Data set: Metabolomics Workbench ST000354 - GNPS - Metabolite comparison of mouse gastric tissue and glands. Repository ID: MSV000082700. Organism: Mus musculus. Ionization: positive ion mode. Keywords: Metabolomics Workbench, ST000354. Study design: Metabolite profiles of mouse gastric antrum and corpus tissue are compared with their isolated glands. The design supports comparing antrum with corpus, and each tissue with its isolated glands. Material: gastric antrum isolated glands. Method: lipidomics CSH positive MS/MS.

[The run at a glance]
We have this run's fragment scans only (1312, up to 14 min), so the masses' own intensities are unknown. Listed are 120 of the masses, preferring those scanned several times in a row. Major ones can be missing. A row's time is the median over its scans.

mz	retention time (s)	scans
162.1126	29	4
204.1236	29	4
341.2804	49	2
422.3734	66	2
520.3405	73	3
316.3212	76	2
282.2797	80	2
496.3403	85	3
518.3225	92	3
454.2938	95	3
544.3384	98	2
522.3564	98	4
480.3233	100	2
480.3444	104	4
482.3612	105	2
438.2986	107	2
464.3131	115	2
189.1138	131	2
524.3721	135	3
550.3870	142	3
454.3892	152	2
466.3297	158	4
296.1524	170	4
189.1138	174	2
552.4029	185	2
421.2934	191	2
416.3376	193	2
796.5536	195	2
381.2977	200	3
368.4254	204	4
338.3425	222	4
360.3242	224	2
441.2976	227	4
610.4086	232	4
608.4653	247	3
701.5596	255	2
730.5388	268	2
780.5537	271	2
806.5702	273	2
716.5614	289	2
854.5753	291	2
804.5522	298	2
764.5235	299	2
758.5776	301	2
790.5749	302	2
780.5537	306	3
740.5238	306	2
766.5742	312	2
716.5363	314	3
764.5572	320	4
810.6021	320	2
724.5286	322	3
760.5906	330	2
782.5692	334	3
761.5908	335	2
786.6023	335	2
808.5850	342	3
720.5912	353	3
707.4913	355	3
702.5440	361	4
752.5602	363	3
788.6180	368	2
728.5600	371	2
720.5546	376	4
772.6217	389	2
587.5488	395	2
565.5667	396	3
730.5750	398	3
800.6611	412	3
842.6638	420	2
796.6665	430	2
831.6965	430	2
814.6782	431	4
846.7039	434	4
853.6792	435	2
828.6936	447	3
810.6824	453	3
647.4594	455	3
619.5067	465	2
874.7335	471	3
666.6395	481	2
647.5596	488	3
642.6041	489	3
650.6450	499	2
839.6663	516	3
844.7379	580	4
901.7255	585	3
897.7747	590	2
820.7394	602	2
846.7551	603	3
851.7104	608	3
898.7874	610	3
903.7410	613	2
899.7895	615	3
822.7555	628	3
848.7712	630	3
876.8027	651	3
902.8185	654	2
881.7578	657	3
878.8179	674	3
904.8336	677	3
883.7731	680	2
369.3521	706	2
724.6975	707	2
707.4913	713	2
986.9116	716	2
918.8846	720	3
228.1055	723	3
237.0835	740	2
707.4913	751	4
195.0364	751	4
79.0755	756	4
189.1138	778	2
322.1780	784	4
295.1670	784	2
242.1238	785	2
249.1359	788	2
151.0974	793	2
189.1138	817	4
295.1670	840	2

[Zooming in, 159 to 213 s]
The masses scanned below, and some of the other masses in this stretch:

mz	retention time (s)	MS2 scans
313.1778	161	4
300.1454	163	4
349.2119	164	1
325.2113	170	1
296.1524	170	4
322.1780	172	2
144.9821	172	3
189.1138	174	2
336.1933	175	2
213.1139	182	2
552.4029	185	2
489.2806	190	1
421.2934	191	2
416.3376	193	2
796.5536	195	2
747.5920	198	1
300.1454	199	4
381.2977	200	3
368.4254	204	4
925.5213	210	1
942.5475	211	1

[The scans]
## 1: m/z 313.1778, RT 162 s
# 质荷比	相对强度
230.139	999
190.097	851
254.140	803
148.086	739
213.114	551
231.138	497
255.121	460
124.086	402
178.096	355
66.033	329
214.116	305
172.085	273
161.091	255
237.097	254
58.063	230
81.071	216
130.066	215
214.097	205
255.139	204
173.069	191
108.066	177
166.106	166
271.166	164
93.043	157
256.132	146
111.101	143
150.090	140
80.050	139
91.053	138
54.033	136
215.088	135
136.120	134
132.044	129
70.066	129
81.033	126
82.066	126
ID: Precursor loses C2H2O to 271.166. By mass alone: 148.086 C8H10N3+, 124.086 C6H10N3+, 80.050 C5H6N+, 70.066 C4H8N+.

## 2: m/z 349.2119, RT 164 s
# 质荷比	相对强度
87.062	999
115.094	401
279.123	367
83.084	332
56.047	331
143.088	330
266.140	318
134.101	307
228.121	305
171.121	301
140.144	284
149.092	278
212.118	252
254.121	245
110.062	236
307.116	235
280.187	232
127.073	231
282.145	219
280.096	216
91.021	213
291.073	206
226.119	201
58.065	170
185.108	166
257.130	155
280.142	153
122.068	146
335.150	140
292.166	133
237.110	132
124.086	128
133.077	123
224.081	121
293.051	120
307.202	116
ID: By mass alone: 149.092 C5H13N2O3+, 140.144 C9H18N+, 124.086 C6H10N3+, 58.065 C3H8N+.

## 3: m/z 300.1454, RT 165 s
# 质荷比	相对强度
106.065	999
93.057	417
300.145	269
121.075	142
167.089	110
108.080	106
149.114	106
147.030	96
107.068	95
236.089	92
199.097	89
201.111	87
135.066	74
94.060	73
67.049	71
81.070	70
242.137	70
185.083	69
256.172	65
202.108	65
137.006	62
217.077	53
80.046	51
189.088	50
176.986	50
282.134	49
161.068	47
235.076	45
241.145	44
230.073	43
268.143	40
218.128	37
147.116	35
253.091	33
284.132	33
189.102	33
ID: Formula candidates: C14H22NO6+, score 0.42. By mass alone: 106.065 C7H8N+, 81.070 C6H9+.

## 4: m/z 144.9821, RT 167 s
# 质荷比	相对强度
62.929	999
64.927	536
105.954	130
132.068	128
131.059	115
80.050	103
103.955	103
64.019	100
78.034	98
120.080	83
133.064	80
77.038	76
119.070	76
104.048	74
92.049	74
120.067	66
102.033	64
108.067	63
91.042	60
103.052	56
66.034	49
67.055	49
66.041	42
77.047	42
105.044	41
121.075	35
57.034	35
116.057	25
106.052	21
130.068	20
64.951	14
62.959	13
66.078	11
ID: Reads as inorganic or metal-containing ion. This scan alone may not settle the call.

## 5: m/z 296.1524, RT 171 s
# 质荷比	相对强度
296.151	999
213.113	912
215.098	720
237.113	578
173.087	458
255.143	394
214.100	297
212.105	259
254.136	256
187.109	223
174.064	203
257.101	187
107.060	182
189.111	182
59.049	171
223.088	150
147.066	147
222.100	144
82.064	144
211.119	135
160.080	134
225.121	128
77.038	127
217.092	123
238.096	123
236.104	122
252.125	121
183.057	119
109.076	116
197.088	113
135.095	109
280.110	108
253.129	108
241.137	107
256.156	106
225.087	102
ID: By mass alone: 109.076 C6H9N2+, 107.060 C6H7N2+, 77.038 C6H5+, 59.049 C3H7O+.

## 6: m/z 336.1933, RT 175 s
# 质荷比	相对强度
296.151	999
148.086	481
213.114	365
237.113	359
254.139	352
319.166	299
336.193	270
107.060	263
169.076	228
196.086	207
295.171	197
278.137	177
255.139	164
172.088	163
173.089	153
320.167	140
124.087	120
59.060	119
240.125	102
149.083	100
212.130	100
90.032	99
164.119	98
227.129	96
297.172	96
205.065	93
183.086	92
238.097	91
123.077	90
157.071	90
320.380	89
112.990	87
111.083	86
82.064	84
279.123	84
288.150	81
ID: Ion formula probably C18H22N7+. Another ion of the same compound would help confirm this.

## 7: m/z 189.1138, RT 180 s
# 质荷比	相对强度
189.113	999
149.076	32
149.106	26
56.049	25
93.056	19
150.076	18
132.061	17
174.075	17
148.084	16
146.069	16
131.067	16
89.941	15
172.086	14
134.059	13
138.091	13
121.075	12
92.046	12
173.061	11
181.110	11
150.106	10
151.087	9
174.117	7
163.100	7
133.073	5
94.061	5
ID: Ion formula probably C10H13N4+. Another ion of the same compound would help confirm this.

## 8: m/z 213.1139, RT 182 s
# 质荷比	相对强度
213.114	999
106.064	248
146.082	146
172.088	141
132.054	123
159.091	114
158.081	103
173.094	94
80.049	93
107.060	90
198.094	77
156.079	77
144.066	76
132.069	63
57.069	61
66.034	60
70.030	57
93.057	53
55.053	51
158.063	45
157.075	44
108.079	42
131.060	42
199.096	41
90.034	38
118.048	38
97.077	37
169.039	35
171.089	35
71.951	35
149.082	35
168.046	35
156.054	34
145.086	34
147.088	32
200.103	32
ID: Ion formula probably C12H13N4+.

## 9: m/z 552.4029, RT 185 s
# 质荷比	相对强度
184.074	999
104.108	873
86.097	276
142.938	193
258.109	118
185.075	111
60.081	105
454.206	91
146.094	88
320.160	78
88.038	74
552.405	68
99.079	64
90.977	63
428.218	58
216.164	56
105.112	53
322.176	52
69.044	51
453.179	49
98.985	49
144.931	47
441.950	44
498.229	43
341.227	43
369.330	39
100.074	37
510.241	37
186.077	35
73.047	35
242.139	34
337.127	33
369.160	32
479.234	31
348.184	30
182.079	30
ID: lysophosphatidylcholine; LPC 20:0; C28H58NO7P; [M+H]+.
Fragment ions: 60.081 C3H10N+; 86.097 C5H12N+; 88.038 C3H6NO2+; 98.985 H4O4P+; 104.108 C5H14NO+; 184.074 C5H15NO4P+; 552.405 C28H59NO7P+ precursor

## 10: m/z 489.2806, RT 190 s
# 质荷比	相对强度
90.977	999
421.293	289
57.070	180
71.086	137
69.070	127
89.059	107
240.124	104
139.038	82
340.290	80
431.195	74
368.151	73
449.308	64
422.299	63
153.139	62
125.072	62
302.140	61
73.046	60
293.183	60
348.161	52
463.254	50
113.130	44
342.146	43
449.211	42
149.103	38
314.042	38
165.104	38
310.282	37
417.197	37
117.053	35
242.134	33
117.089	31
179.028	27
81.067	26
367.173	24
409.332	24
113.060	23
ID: By mass alone: 71.086 C5H11+, 69.070 C5H9+, 57.070 C4H9+.

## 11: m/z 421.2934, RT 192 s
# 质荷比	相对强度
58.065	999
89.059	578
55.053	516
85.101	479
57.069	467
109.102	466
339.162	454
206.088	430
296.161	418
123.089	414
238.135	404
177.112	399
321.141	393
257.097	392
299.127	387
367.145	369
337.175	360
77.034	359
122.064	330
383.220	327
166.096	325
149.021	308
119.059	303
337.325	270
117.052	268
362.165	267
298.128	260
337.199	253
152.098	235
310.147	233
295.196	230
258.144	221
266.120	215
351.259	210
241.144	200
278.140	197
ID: Ion formula probably C23H42NaO5+. Another ion of the same compound would help confirm this. Some main peaks are unassigned, so the spectrum may be mixed.

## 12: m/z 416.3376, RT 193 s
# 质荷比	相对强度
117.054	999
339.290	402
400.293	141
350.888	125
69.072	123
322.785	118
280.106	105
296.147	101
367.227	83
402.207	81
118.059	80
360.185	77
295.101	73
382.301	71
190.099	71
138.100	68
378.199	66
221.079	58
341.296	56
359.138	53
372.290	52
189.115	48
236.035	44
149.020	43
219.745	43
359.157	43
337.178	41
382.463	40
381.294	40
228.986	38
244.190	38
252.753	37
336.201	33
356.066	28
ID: Ion formula probably C23H46NO5+.
Fragment ions: 117.054 C5H9O3+; 339.290 C21H39O3+

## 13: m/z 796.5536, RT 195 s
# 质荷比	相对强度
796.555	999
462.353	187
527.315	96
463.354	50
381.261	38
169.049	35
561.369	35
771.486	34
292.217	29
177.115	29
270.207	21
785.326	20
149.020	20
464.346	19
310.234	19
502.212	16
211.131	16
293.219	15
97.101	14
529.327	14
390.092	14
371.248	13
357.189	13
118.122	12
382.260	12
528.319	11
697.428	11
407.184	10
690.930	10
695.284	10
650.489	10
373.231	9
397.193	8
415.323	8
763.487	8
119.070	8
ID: Ion formula probably C42H79NNaO11+. Another ion of the same compound would help confirm this.
Fragment ions: 97.101 C7H13+; 118.122 C6H16NO+; 119.070 C5H11O3+; 169.049 C8H9O4+; 177.115 C11H15NO+•; 211.131 C10H20NaO3+; 270.207 C15H28NO3+; 381.261 C20H38NaO5+; 382.260 C21H36NO5+; 462.353 C26H49NNaO4+; 796.555 C42H79NNaO11+ precursor

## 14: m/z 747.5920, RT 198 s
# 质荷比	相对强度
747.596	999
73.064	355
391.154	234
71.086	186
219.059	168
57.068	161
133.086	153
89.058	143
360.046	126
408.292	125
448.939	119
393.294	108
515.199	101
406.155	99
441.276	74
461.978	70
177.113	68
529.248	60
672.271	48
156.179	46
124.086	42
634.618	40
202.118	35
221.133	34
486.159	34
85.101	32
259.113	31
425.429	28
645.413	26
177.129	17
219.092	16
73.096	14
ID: By mass alone: 133.086 C6H13O3+, 85.101 C6H13+, 71.086 C5H11+. Often a marker: 133.086 (polyethylene glycol unit); isomers are possible.

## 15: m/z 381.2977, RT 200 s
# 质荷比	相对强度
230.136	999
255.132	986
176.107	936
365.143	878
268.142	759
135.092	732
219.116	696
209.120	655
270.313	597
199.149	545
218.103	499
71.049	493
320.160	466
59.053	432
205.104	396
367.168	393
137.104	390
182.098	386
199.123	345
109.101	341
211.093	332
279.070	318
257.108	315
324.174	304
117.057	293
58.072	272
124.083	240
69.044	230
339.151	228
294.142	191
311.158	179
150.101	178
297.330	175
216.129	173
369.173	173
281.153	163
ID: By mass alone: 135.092 C8H11N2+, 109.101 C8H13+, 71.049 C4H7O+, 69.044 C3H5N2+.

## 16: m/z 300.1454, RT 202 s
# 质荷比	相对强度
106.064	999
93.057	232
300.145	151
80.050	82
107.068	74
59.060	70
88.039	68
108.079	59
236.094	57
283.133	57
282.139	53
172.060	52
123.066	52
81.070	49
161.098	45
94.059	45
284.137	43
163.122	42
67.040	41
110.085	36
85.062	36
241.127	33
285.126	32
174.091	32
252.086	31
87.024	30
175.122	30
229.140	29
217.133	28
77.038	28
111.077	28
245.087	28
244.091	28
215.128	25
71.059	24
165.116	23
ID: By mass alone: 172.060 C7H10NO4+, 123.066 C5H7N4+, 80.050 C5H6N+, 59.060 C2H7N2+.

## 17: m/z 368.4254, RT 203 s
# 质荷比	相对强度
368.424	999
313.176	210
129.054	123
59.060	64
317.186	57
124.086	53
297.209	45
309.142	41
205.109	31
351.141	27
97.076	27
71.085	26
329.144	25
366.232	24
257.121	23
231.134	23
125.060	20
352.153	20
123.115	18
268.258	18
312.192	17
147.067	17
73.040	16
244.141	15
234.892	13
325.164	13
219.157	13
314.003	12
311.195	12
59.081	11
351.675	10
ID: Ion formula probably C25H54N+.

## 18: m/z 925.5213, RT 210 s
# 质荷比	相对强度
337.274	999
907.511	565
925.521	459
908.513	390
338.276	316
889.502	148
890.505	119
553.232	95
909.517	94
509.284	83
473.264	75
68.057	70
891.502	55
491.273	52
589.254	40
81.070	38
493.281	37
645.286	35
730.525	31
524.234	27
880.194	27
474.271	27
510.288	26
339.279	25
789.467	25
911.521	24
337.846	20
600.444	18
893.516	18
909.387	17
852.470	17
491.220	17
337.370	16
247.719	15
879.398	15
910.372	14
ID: Likely CCCCCC=CCC=CCCCCCCCC(=O)OCC(O)COP(=O)(O)OCC(O)COP(=O)(O)OCC(O)COC(=O)CCCCCCCC=CCC=CCCCCC or a close isomer (C45H82O15P2, [M+H]+). Class: Glycerophospholipids.
Fragment ions: 337.274 C21H37O3+; 491.273 C38H35+; 553.232 C24H43O10P2+; 889.502 C45H79O13P2+; 890.505 C45H80O13P2+•; 907.511 C45H81O14P2+; 925.521 C45H83O15P2+ precursor

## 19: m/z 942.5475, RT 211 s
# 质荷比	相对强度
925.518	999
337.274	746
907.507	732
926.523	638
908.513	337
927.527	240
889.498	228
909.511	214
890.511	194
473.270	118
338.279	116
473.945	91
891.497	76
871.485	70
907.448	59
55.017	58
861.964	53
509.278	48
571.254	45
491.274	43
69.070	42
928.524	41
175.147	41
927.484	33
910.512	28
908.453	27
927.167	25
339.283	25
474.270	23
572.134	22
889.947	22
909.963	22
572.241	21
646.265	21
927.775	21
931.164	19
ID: Comes out with scan 18, and together they fit one molecule, C45H82O15P2, as [M+H]+ there and [M+NH4]+ here. From this scan alone: Ion formula probably C54H76N3O11+.
Fragment ions: 55.017 C3H3O+; 69.070 C5H9+; 175.147 C13H19+; 337.274 C21H37O3+; 509.278 C33H37N2O3+; 571.254 C31H39O10+; 889.498 C54H69N2O9+; 907.507 C54H71N2O10+; 909.511 C53H71N3O10+•; 925.518 C54H73N2O11+

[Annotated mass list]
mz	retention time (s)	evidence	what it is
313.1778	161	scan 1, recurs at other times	unassigned (perhaps background, or a peak's tail)
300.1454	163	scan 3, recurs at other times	unassigned (perhaps background, or a peak's tail)
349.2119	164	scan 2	unassigned
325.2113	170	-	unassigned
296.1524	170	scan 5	unassigned
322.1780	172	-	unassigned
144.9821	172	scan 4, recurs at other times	probably an inorganic or metal-containing ion (perhaps background, or a peak's tail)
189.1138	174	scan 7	tentatively C10H13N4+
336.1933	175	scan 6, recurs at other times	tentatively C18H22N7+ (perhaps background, or a peak's tail)
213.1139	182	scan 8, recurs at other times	tentatively C12H13N4+ (perhaps background, or a peak's tail)
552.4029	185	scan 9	LPC 20:0, C28H58NO7P [M+H]+
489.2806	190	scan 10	unassigned
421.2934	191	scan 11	tentatively C23H42NaO5+ (the spectrum may be mixed)
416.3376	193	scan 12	tentatively C23H46NO5+
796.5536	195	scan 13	tentatively C42H79NNaO11+
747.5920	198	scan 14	unassigned
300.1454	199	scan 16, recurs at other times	unassigned (perhaps background, or a peak's tail)
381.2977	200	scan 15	unassigned
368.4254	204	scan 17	tentatively C25H54N+
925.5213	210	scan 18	likely CCCCCC=CCC=CCCCCCCCC(=O)OCC(O)COP(=O)(O)OCC(O)COP(=O)(O)OCC(O)COC(=O)CCCCCCCC=CCC=CCCCCC or an isomer, C45H82O15P2 [M+H]+
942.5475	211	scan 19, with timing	tentatively C54H76N3O11+, though it may just be [M+NH4]+ of the molecule that gives 925.5213 (C45H82O15P2)